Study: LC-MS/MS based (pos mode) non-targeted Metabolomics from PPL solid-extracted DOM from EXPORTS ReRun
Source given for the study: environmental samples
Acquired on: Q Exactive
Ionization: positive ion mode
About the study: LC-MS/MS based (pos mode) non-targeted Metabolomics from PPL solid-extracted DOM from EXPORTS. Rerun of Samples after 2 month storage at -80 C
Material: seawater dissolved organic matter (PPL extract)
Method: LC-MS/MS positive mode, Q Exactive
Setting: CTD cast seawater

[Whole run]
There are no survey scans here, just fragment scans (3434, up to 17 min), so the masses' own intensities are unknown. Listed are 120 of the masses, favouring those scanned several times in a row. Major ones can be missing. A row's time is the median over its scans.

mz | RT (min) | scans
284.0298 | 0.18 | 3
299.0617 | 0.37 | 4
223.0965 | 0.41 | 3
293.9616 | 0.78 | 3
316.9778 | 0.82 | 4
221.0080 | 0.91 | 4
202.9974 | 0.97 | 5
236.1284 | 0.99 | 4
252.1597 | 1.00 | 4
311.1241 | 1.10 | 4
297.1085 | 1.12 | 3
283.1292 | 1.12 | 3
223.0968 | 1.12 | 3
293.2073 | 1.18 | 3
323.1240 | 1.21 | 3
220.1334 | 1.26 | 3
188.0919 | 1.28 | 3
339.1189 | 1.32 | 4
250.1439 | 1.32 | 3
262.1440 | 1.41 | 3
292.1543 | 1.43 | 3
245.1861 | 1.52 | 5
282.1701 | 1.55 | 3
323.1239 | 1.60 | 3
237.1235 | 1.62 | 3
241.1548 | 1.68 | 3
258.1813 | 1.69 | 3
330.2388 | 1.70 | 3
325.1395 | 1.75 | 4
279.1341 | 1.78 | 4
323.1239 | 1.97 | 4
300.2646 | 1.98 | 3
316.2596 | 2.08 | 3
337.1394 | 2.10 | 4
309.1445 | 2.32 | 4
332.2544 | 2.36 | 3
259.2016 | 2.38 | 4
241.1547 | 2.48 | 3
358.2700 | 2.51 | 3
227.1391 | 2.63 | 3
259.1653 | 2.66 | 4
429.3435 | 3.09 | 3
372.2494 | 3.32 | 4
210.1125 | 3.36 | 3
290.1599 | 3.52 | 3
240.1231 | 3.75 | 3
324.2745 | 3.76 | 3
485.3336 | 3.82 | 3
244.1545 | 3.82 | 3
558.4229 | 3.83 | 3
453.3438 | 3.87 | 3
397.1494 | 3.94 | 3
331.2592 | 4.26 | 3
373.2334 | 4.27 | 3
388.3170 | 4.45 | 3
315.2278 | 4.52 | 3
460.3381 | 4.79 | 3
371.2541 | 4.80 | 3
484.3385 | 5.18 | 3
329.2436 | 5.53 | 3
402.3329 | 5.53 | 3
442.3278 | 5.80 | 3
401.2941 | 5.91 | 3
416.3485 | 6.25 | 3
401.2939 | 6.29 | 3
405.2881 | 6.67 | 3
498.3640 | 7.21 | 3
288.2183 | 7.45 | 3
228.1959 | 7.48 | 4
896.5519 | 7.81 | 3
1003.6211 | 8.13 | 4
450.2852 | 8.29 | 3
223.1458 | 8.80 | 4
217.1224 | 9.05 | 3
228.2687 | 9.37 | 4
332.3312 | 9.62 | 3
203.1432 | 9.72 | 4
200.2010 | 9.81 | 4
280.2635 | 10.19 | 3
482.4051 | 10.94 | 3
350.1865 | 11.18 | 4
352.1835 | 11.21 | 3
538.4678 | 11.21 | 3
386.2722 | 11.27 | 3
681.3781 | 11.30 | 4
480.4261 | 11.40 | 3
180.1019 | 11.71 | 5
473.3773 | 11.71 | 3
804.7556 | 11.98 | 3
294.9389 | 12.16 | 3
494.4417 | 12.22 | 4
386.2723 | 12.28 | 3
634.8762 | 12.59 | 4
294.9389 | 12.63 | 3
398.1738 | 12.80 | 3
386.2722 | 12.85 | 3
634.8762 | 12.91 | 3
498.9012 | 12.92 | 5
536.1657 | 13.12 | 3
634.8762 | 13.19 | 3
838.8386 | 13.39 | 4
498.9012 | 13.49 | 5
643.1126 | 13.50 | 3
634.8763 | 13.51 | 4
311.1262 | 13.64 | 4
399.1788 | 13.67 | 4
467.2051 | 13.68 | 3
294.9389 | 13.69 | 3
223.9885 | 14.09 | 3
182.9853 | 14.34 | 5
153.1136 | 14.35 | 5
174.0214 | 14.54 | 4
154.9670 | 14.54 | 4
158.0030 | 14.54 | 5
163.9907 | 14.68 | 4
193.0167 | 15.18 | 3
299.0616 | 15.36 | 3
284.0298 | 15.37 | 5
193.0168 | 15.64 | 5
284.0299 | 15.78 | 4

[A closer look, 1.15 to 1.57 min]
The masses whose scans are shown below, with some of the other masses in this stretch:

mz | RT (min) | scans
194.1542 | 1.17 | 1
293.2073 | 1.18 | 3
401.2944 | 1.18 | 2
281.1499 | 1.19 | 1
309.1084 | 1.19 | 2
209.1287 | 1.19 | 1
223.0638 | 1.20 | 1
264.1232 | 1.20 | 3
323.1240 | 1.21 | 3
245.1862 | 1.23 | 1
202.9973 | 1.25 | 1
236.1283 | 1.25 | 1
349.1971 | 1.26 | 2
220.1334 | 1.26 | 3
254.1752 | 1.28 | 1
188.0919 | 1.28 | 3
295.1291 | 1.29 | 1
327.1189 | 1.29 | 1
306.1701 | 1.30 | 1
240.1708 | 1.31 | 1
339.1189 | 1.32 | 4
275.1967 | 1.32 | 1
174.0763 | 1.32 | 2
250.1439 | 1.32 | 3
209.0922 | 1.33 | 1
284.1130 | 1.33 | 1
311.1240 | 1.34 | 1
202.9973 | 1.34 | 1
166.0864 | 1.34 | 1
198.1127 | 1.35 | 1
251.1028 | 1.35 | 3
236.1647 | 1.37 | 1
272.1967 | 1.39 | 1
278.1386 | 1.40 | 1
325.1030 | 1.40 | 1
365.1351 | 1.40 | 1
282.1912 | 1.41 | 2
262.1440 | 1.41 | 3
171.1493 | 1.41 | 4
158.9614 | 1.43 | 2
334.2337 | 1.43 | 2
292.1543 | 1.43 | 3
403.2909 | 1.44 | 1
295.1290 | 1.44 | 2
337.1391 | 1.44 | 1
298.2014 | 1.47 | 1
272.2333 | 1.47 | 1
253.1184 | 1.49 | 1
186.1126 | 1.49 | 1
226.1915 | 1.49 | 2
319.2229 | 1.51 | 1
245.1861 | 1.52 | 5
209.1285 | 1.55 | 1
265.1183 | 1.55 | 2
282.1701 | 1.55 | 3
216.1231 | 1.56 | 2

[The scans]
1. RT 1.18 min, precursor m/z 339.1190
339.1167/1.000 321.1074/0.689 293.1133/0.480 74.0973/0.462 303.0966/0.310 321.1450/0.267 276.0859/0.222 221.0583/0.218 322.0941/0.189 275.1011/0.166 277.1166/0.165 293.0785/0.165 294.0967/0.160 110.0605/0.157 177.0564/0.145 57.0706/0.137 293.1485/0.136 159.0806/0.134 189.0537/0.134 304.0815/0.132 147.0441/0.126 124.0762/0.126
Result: Mass differences fit NH3 to 322.0941, H2O + NH3 to 304.0815, CH2O2 to 293.1133, C2H6O to 293.0785. Low-mass fragments fit 124.0762 C7H10NO+, 110.0605 C6H8NO+. No formula scored well. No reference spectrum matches.

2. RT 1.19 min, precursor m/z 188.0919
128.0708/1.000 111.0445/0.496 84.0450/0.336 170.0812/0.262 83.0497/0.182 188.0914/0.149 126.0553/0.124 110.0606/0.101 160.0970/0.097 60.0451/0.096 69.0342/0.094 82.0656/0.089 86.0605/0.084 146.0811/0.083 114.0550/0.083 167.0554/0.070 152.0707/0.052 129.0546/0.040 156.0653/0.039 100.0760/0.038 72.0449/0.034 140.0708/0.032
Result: Ion formula C8H14NO4+; adduct and structure open. Class: Organooxygen compounds. May be an in-source fragment.
Fragment ions:
  188.0914 = precursor
  170.0812 = C8H12NO3+ (loss of H2O)
  160.0970 = C7H14NO3+ (loss of CO)
  152.0707 = C8H10NO2+ (loss of 2 H2O)
  146.0811 = C6H12NO3+ (loss of C2H2O)
  128.0708 = C6H10NO2+ (loss of C2H4O2)
  126.0553 = C6H8NO2+ (loss of C2H6O2)
  114.0550 = C5H8NO2+ (loss of C3H6O2)
  111.0445 = C6H7O2+ (loss of C2H7NO2)
  110.0606 = C6H8NO+ (loss of C2H6O3)
  86.0605 = C4H8NO+ (loss of C4H6O3)
  84.0450 = C4H6NO+ (loss of C4H8O3)
  83.0497 = C5H7O+ (loss of C3H7NO3)
  82.0656 = C5H8N+ (loss of C3H6O4)
  69.0342 = C4H5O+ (loss of C4H9NO3)
  60.0451 = C2H6NO+ (loss of C6H8O3)

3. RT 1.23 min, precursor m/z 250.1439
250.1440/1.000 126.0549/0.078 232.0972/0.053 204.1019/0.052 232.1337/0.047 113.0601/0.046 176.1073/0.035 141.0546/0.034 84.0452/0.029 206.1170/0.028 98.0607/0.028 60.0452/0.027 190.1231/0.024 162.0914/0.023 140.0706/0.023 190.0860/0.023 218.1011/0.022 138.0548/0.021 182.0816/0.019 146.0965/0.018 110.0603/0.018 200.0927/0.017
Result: Ion formula C14H20NO3+; adduct and structure open.
Fragment ions:
  250.1440 = precursor
  232.1337 = C14H18NO2+ (loss of H2O)
  204.1019 = C12H14NO2+ (loss of C2H6O)
  190.1231 = C12H16NO+ (loss of C2H4O2)
  190.0860 = C11H12NO2+ (loss of C3H8O)
  182.0816 = C9H12NO3+ (loss of C5H8)
  176.1073 = C11H14NO+ (loss of C3H6O2)
  162.0914 = C10H12NO+ (loss of C4H8O2)
  146.0965 = C10H12N+ (loss of C4H8O3)
  141.0546 = C7H9O3+ (loss of C7H11N)
  140.0706 = C7H10NO2+ (loss of C7H10O)
  138.0548 = C7H8NO2+ (loss of C7H12O)
  126.0549 = C6H8NO2+ (loss of C8H12O)
  113.0601 = C6H9O2+ (loss of C8H11NO)
  110.0603 = C6H8NO+ (loss of C8H12O2)
  98.0607 = C5H8NO+ (loss of C9H12O2)
  84.0452 = C4H6NO+ (loss of C10H14O2)
  60.0452 = C2H6NO+ (loss of C12H14O2)

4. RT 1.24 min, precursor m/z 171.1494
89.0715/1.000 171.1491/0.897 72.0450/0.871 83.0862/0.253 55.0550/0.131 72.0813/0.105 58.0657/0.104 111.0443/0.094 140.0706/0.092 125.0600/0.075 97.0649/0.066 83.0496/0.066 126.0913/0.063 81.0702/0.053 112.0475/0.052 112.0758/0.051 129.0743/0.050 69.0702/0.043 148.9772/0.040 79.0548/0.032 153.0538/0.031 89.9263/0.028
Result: Ion C9H19N2O+, likely [M+H]+ of C9H18N2O; structure open.
Fragment ions:
  171.1491 = precursor
  126.0913 = C7H12NO+ (loss of C2H7N)
  112.0758 = C6H10NO+ (loss of C3H9N)
  97.0649 = C6H9O+ (loss of C3H10N2)
  89.0715 = C3H9N2O+ (loss of C6H10)
  83.0862 = C6H11+ (loss of C3H8N2O)
  83.0496 = C5H7O+ (loss of C4H12N2)
  81.0702 = C6H9+ (loss of C3H10N2O)
  72.0813 = C4H10N+ (loss of C5H9NO)
  72.0450 = C3H6NO+ (loss of C6H13N)
  69.0702 = C5H9+ (loss of C4H10N2O)
  58.0657 = C3H8N+ (loss of C6H11NO)
  55.0550 = C4H7+ (loss of C5H12N2O)
Chance of each structure for C9H18N2O [M+H]+:
  0.43 3-Cyclohexyl-1,1-dimethylurea, CN(C)C(=O)NC1CCCCC1
  0.57 none of these

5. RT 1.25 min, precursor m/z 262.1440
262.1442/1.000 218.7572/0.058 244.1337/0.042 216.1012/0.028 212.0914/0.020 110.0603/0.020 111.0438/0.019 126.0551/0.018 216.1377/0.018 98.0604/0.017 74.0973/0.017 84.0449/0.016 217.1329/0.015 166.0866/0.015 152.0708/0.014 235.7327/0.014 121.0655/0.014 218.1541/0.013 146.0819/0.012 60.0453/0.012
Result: Ion formula probably C15H20NO3+.
Fragment ions:
  262.1442 = precursor
  244.1337 = C15H18NO2+ (loss of H2O)
  218.1541 = C14H20NO+ (loss of CO2)
  166.0866 = C9H12NO2+ (loss of C6H8O)
  152.0708 = C8H10NO2+ (loss of C7H10O)
  146.0819 = C6H12NO3+ (loss of C9H8)
  126.0551 = C6H8NO2+ (loss of C9H12O)
  121.0655 = C8H9O+ (loss of C7H11NO2)
  111.0438 = C6H7O2+ (loss of C9H13NO)
  110.0603 = C6H8NO+ (loss of C9H12O2)
  98.0604 = C5H8NO+ (loss of C10H12O2)
  84.0449 = C4H6NO+ (loss of C11H14O2)
  74.0973 = C4H12N+ (loss of C11H8O3)
  60.0453 = C2H6NO+

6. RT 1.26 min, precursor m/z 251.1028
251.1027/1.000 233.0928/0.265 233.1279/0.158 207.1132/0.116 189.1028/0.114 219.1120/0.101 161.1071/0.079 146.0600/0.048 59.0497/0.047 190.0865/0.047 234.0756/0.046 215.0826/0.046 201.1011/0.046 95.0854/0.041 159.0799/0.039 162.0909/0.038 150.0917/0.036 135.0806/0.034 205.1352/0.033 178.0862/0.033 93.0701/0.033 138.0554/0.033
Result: Ion formula C12H15N2O4+; adduct and structure open.
Fragment ions:
  251.1027 = precursor
  233.0928 = C12H13N2O3+ (loss of H2O)
  215.0826 = C12H11N2O2+ (loss of 2 H2O)
  207.1132 = C11H15N2O2+ (loss of CO2)
  190.0865 = C11H12NO2+ (loss of CH3NO2)
  189.1028 = C11H13N2O+ (loss of CH2O3)
  178.0862 = C10H12NO2+ (loss of C2H3NO2)
  162.0909 = C10H12NO+ (loss of C2H3NO3)
  161.1071 = C10H13N2+ (loss of C2H2O4)
  159.0799 = C11H11O+ (loss of CH4N2O3)
  150.0917 = C9H12NO+ (loss of C3H3NO3)
  146.0600 = C9H8NO+ (loss of C3H7NO3)
  138.0554 = C7H8NO2+ (loss of C5H7NO2)
  135.0806 = C9H11O+ (loss of C3H4N2O3)
  95.0854 = C7H11+ (loss of C5H4N2O4)
  93.0701 = C7H9+ (loss of C5H6N2O4)
  59.0497 = C3H7O+ (loss of C9H8N2O3)

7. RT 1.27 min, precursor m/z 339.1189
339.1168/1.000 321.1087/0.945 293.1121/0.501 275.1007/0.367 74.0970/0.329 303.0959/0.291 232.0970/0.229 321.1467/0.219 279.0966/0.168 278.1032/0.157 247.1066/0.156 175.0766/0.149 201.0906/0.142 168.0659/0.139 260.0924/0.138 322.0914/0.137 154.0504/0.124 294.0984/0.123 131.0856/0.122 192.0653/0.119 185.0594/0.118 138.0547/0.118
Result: Mass differences fit H2O to 321.1087, CH3NO to 294.0984. Low-mass fragments fit 168.0659 C8H10NO3+, 154.0504 C7H8NO3+, 131.0856 C10H11+, 74.0970 C4H12N+. No formula scored well. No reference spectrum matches.

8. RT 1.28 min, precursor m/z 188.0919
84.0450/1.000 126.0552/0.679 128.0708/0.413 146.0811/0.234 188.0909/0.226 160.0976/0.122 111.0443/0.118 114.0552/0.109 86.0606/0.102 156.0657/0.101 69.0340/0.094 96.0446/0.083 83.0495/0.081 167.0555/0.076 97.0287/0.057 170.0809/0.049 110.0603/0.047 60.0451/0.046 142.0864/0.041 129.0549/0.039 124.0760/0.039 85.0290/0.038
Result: Ion formula C8H14NO4+; adduct and structure open. Class: Organooxygen compounds.
Fragment ions:
  188.0909 = precursor
  170.0809 = C8H12NO3+ (loss of H2O)
  160.0976 = C7H14NO3+ (loss of CO)
  156.0657 = C7H10NO3+ (loss of CH4O)
  146.0811 = C6H12NO3+ (loss of C2H2O)
  142.0864 = C7H12NO2+ (loss of CH2O2)
  128.0708 = C6H10NO2+ (loss of C2H4O2)
  126.0552 = C6H8NO2+ (loss of C2H6O2)
  114.0552 = C5H8NO2+ (loss of C3H6O2)
  111.0443 = C6H7O2+ (loss of C2H7NO2)
  110.0603 = C6H8NO+ (loss of C2H6O3)
  97.0287 = C5H5O2+ (loss of C3H9NO2)
  96.0446 = C5H6NO+ (loss of C3H8O3)
  86.0606 = C4H8NO+ (loss of C4H6O3)
  84.0450 = C4H6NO+ (loss of C4H8O3)
  83.0495 = C5H7O+ (loss of C3H7NO3)
  69.0340 = C4H5O+ (loss of C4H9NO3)
  60.0451 = C2H6NO+ (loss of C6H8O3)

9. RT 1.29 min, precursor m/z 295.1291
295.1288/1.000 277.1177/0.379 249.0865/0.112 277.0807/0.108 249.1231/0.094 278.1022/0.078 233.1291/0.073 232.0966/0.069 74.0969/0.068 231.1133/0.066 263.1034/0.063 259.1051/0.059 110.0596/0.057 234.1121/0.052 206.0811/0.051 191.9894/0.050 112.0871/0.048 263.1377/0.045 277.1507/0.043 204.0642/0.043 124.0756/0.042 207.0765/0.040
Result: Ion formula C14H19N2O5+; adduct and structure open.

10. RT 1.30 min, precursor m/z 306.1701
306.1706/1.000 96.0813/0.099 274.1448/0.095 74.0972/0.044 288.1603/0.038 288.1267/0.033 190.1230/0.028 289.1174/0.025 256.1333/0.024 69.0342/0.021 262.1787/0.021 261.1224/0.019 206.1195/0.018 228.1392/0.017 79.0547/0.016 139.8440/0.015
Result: Ion formula probably C17H24NO4+.
Fragment ions:
  306.1706 = precursor
  288.1603 = C17H22NO3+ (loss of H2O)
  274.1448 = C16H20NO3+ (loss of CH4O)
  256.1333 = C16H18NO2+
  228.1392 = C15H18NO+ (loss of C2H6O3)
  190.1230 = C12H16NO+ (loss of C5H8O3)
  96.0813 = C6H10N+
  79.0547 = C6H7+
  74.0972 = C4H12N+
  69.0342 = C4H5O+

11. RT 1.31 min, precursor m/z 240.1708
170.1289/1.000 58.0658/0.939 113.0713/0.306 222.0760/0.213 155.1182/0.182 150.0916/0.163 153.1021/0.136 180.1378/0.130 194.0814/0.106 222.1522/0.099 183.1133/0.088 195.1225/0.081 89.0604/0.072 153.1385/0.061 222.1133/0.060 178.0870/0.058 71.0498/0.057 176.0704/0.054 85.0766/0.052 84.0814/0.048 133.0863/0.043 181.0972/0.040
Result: Low-mass fragments fit 170.1289 C8H16N3O+, 155.1182 C8H15N2O+, 150.0916 C9H12NO+, 113.0713 C5H9N2O+, 89.0604 C4H9O2+, 85.0766 C4H9N2+, 71.0498 C4H7O+. No formula scored well. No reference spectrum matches.

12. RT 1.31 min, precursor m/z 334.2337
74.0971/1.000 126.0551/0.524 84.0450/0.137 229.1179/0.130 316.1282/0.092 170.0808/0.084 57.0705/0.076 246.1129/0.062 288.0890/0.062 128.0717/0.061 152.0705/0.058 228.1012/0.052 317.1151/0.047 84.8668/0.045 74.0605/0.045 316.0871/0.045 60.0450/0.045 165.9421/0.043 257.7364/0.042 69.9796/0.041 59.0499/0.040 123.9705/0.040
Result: Ion formula probably C15H32N3O5+. This ion alone may not settle the call.
Fragment ions:
  170.0808 = C8H12NO3+
  152.0705 = C8H10NO2+
  128.0717 = C6H10NO2+
  126.0551 = C6H8NO2+
  84.0450 = C4H6NO+
  74.0971 = C4H12N+
  74.0605 = C3H8NO+
  60.0450 = C2H6NO+
  57.0705 = C4H9+

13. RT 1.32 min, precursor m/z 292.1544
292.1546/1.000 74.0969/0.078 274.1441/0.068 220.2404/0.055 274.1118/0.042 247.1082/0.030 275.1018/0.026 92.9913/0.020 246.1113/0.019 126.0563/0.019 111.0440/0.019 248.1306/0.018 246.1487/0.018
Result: Ion formula C16H22NO4+; adduct and structure open.

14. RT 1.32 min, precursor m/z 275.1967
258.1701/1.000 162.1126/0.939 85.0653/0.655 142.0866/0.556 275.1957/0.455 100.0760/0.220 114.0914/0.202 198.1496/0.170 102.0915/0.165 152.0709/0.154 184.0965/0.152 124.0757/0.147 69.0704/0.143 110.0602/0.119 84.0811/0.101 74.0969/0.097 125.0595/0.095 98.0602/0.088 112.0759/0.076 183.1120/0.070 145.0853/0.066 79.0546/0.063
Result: Ion formula C13H27N2O4+; adduct and structure open.
Fragment ions:
  275.1957 = precursor
  258.1701 = C13H24NO4+ (loss of NH3)
  198.1496 = C11H20NO2+ (loss of C2H7NO2)
  162.1126 = C7H16NO3+ (loss of C6H11NO)
  142.0866 = C7H12NO2+ (loss of C6H15NO2)
  125.0595 = C7H9O2+
  124.0757 = C7H10NO+
  114.0914 = C6H12NO+ (loss of C7H15NO3)
  112.0759 = C6H10NO+ (loss of C7H17NO3)
  110.0602 = C6H8NO+
  102.0915 = C5H12NO+ (loss of C8H15NO3)
  100.0760 = C5H10NO+ (loss of C8H17NO3)
  98.0602 = C5H8NO+ (loss of C8H19NO3)
  85.0653 = C5H9O+ (loss of C8H18N2O3)
  84.0811 = C5H10N+ (loss of C8H17NO4)
  79.0546 = C6H7+
  74.0969 = C4H12N+
  69.0704 = C5H9+

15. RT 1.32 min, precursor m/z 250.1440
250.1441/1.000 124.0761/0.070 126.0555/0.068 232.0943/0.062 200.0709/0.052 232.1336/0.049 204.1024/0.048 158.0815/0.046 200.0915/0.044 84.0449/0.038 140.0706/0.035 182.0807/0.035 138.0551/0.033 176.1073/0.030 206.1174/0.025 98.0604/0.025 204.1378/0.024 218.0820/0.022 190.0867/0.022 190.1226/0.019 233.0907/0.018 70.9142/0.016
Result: Ion formula C14H20NO3+; adduct and structure open.
Fragment ions:
  250.1441 = precursor
  232.1336 = C14H18NO2+ (loss of H2O)
  206.1174 = C12H16NO2+ (loss of C2H4O)
  204.1024 = C12H14NO2+ (loss of C2H6O)
  190.1226 = C12H16NO+ (loss of C2H4O2)
  190.0867 = C11H12NO2+ (loss of C3H8O)
  182.0807 = C9H12NO3+ (loss of C5H8)
  176.1073 = C11H14NO+ (loss of C3H6O2)
  158.0815 = C7H12NO3+ (loss of C7H8)
  140.0706 = C7H10NO2+ (loss of C7H10O)
  138.0551 = C7H8NO2+ (loss of C7H12O)
  126.0555 = C6H8NO2+ (loss of C8H12O)
  124.0761 = C7H10NO+ (loss of C7H10O2)
  98.0604 = C5H8NO+ (loss of C9H12O2)
  84.0449 = C4H6NO+ (loss of C10H14O2)

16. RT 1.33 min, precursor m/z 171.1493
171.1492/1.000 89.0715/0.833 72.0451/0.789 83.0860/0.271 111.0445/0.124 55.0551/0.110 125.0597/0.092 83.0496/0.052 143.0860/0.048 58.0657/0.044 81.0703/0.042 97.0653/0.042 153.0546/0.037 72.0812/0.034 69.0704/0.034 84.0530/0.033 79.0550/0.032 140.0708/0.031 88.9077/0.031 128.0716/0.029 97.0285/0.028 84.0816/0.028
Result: [M+H]+ of C9H18N2O; best candidate, uncertain: 3-Cyclohexyl-1,1-dimethylurea, CN(C)C(=O)NC1CCCCC1.
Fragment ions:
  171.1492 = precursor
  97.0653 = C6H9O+ (loss of C3H10N2)
  89.0715 = C3H9N2O+ (loss of C6H10)
  83.0860 = C6H11+ (loss of C3H8N2O)
  83.0496 = C5H7O+ (loss of C4H12N2)
  81.0703 = C6H9+ (loss of C3H10N2O)
  72.0812 = C4H10N+ (loss of C5H9NO)
  72.0451 = C3H6NO+ (loss of C6H13N)
  69.0704 = C5H9+ (loss of C4H10N2O)
  58.0657 = C3H8N+ (loss of C6H11NO)
  55.0551 = C4H7+ (loss of C5H12N2O)
Chance of each structure for C9H18N2O [M+H]+:
  0.54 3-Cyclohexyl-1,1-dimethylurea, CN(C)C(=O)NC1CCCCC1
  0.46 none of these

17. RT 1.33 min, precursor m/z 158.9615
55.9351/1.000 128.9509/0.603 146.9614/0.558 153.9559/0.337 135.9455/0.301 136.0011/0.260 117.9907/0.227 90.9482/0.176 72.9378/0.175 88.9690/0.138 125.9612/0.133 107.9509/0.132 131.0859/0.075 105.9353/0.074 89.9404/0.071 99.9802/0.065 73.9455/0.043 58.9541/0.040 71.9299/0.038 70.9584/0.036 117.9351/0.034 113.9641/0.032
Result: Reads as salt cluster ion.

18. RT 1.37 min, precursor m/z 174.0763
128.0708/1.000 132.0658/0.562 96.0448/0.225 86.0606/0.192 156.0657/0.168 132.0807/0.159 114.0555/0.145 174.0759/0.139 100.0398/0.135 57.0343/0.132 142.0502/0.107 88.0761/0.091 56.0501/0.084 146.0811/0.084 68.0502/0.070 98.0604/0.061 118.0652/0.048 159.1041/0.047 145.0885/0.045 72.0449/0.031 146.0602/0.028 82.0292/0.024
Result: Ion C7H12NO4+, likely [M+H]+ of C7H11NO4; structure open.
Fragment ions:
  174.0759 = precursor
  156.0657 = C7H10NO3+ (loss of H2O)
  146.0811 = C6H12NO3+ (loss of CO)
  142.0502 = C6H8NO3+ (loss of CH4O)
  132.0658 = C5H10NO3+ (loss of C2H2O)
  128.0708 = C6H10NO2+ (loss of CH2O2)
  114.0555 = C5H8NO2+ (loss of C2H4O2)
  100.0398 = C4H6NO2+ (loss of C3H6O2)
  98.0604 = C5H8NO+ (loss of C2H4O3)
  96.0448 = C5H6NO+ (loss of C2H6O3)
  88.0761 = C4H10NO+ (loss of C3H2O3)
  86.0606 = C4H8NO+ (loss of C3H4O3)
  68.0502 = C4H6N+ (loss of C3H6O4)
  57.0343 = C3H5O+ (loss of C4H7NO3)
  56.0501 = C3H6N+ (loss of C4H6O4)

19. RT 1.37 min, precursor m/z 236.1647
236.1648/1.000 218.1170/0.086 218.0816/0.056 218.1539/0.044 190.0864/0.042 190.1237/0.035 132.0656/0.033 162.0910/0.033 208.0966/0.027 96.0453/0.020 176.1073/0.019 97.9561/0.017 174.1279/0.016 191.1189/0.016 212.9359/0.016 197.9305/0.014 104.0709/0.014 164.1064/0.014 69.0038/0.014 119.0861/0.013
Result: Ion formula probably C14H22NO2+.

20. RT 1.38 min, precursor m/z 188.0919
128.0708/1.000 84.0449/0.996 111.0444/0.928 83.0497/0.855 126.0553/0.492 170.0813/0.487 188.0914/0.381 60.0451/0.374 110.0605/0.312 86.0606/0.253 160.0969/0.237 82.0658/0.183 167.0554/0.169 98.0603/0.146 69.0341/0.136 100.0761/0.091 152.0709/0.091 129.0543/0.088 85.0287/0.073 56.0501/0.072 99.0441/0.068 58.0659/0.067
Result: Ion formula C8H14NO4+; adduct and structure open. Class: Organooxygen compounds.
Fragment ions:
  188.0914 = precursor
  170.0813 = C8H12NO3+ (loss of H2O)
  160.0969 = C7H14NO3+ (loss of CO)
  152.0709 = C8H10NO2+ (loss of 2 H2O)
  129.0543 = C6H9O3+ (loss of C2H5NO)
  128.0708 = C6H10NO2+ (loss of C2H4O2)
  126.0553 = C6H8NO2+ (loss of C2H6O2)
  111.0444 = C6H7O2+ (loss of C2H7NO2)
  110.0605 = C6H8NO+ (loss of C2H6O3)
  100.0761 = C5H10NO+ (loss of C3H4O3)
  99.0441 = C5H7O2+ (loss of C3H7NO2)
  98.0603 = C5H8NO+ (loss of C3H6O3)
  86.0606 = C4H8NO+ (loss of C4H6O3)
  85.0287 = C4H5O2+ (loss of C4H9NO2)
  84.0449 = C4H6NO+ (loss of C4H8O3)
  83.0497 = C5H7O+ (loss of C3H7NO3)
  82.0658 = C5H8N+ (loss of C3H6O4)
  69.0341 = C4H5O+ (loss of C4H9NO3)
  60.0451 = C2H6NO+ (loss of C6H8O3)
  58.0659 = C3H8N+ (loss of C5H6O4)
  56.0501 = C3H6N+ (loss of C5H8O4)

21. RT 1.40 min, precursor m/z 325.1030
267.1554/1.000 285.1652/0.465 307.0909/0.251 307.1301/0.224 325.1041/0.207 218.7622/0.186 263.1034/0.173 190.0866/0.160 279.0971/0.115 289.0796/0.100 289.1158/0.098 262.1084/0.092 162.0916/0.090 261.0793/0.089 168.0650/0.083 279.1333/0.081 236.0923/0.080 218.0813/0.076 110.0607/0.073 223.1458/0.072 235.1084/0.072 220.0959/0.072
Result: Mass differences fit CH2O2 to 279.0971. Low-mass fragments fit 110.0607 C6H8NO+. No formula scored well. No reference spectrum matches.

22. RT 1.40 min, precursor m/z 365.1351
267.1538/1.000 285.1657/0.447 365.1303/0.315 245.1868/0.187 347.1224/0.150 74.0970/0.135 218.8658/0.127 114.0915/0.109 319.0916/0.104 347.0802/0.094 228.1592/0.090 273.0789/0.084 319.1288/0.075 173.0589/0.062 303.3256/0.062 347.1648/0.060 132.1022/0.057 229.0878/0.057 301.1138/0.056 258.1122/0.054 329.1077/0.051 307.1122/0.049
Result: Low-mass fragments fit 132.1022 C6H14NO2+, 114.0915 C6H12NO+, 74.0970 C4H12N+. No formula scored well. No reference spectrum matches.

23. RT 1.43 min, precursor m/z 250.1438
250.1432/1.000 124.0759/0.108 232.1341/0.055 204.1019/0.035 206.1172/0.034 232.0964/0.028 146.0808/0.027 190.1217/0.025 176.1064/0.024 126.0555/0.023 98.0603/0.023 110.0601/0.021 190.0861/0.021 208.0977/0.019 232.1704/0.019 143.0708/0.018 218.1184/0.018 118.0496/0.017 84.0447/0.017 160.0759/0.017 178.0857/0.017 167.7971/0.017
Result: Ion formula C14H20NO3+; adduct and structure open.
Fragment ions:
  250.1432 = precursor
  232.1341 = C14H18NO2+ (loss of H2O)
  218.1184 = C13H16NO2+ (loss of CH4O)
  208.0977 = C11H14NO3+ (loss of C3H6)
  206.1172 = C12H16NO2+ (loss of C2H4O)
  204.1019 = C12H14NO2+ (loss of C2H6O)
  190.0861 = C11H12NO2+ (loss of C3H8O)
  160.0759 = C10H10NO+ (loss of C4H10O2)
  146.0808 = C6H12NO3+ (loss of C8H8)
  143.0708 = C7H11O3+ (loss of C7H9N)
  126.0555 = C6H8NO2+ (loss of C8H12O)
  124.0759 = C7H10NO+ (loss of C7H10O2)
  118.0496 = C4H8NO3+ (loss of C10H12)
  110.0601 = C6H8NO+ (loss of C8H12O2)
  98.0603 = C5H8NO+ (loss of C9H12O2)
  84.0447 = C4H6NO+ (loss of C10H14O2)

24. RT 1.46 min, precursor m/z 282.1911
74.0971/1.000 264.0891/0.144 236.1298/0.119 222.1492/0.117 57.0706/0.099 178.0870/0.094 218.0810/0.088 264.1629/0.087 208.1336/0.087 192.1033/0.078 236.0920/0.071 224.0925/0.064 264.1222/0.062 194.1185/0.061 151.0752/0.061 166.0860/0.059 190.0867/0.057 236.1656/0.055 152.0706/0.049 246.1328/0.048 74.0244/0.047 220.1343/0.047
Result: Ion formula probably C12H28NO6+. This spectrum alone may not be enough to confirm it.
Fragment ions:
  194.1185 = C11H16NO2+
  166.0860 = C9H12NO2+
  152.0706 = C8H10NO2+
  151.0752 = C9H11O2+
  57.0706 = C4H9+

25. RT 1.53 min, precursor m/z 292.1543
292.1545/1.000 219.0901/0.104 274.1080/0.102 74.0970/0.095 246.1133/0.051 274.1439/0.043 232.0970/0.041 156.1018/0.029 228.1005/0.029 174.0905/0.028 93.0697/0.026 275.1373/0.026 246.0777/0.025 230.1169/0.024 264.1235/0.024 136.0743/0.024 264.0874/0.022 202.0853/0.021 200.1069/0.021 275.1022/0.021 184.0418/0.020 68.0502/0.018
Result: Ion formula probably C16H22NO4+.
Fragment ions:
  292.1545 = precursor
  274.1439 = C16H20NO3+ (loss of H2O)
  264.1235 = C14H18NO4+ (loss of C2H4)
  246.1133 = C14H16NO3+ (loss of C2H6O)
  232.0970 = C13H14NO3+ (loss of C3H8O)
  219.0901 = C12H13NO3+•
  200.1069 = C13H14NO+ (loss of C3H8O3)
  156.1018 = C8H14NO2+ (loss of C8H8O2)
  93.0697 = C7H9+ (loss of C9H13NO4)
  74.0970 = C4H12N+
  68.0502 = C4H6N+

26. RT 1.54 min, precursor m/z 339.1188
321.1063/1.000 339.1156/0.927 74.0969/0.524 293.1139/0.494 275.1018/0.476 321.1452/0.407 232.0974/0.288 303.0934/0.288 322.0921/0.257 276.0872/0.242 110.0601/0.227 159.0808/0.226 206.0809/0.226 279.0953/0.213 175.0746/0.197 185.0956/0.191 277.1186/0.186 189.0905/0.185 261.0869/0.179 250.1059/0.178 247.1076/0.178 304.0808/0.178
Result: Ion formula probably C15H19N2O7+. This scan alone may not settle the call.
Fragment ions:
  322.0921 = C15H16NO7+ (loss of NH3)
  293.1139 = C14H17N2O5+ (loss of CH2O2)
  277.1186 = C14H17N2O4+ (loss of CH2O3)
  276.0872 = C14H14NO5+ (loss of CH5NO2)
  261.0869 = C13H13N2O4+ (loss of C2H6O3)
  247.1076 = C13H15N2O3+ (loss of C2H4O4)
  232.0974 = C13H14NO3+ (loss of C2H5NO4)
  206.0809 = C11H12NO3+ (loss of C4H7NO4)
  185.0956 = C13H13O+ (loss of C2H6N2O6)
  159.0808 = C11H11O+ (loss of C4H8N2O6)
  110.0601 = C6H8NO+
  74.0969 = C4H12N+
Chance of each structure for C15H18N2O7 [M+H]+:
  0.13 COc1cc(N2C(=O)NC(CCC(=O)O)C2=O)cc(OC)c1OC
  0.87 none of these

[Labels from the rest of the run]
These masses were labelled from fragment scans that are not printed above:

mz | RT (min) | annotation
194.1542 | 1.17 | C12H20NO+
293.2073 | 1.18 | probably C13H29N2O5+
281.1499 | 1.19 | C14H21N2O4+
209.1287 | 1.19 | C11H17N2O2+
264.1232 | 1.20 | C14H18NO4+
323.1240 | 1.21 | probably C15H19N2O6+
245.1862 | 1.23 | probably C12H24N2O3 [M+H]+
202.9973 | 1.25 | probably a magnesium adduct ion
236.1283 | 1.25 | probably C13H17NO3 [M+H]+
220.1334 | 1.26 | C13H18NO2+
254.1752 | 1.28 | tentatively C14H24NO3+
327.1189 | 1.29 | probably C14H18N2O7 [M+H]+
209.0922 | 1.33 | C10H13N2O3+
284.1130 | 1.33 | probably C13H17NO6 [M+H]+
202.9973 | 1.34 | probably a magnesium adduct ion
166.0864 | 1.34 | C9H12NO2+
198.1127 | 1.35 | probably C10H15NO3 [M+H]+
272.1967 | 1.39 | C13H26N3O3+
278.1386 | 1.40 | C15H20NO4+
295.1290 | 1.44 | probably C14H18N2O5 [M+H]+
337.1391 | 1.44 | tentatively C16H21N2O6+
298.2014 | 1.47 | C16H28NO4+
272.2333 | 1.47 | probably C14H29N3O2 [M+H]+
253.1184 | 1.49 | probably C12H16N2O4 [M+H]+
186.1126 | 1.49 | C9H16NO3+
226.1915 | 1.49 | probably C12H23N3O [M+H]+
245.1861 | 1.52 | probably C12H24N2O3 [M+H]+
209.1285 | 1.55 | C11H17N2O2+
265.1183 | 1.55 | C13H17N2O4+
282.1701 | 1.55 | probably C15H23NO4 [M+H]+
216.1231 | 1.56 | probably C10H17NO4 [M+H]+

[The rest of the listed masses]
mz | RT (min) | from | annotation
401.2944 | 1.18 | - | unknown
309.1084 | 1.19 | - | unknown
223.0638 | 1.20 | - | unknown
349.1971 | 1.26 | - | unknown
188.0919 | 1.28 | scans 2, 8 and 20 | C8H14NO4+
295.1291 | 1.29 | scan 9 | probably C14H19N2O5+
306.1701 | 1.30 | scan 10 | tentatively C17H24NO4+
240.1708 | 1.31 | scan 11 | unknown
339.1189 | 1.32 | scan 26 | tentatively C15H19N2O7+
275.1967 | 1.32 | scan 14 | C13H27N2O4+
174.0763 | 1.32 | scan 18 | probably C7H11NO4 [M+H]+
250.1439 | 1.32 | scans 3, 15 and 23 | C14H20NO3+
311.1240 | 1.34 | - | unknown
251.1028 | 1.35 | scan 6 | C12H15N2O4+
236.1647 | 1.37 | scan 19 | tentatively C14H22NO2+
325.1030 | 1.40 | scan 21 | unknown
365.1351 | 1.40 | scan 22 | unknown
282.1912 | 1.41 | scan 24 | tentatively C12H28NO6+
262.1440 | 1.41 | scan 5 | tentatively C15H20NO3+
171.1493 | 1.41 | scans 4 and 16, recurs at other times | tentatively 3-Cyclohexyl-1,1-dimethylurea, C9H18N2O [M+H]+ (perhaps background, or a peak's tail)
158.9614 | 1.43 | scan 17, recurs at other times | probably a salt cluster ion (perhaps background, or a peak's tail)
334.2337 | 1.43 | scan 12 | tentatively C15H32N3O5+
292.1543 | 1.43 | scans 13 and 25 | probably C16H22NO4+
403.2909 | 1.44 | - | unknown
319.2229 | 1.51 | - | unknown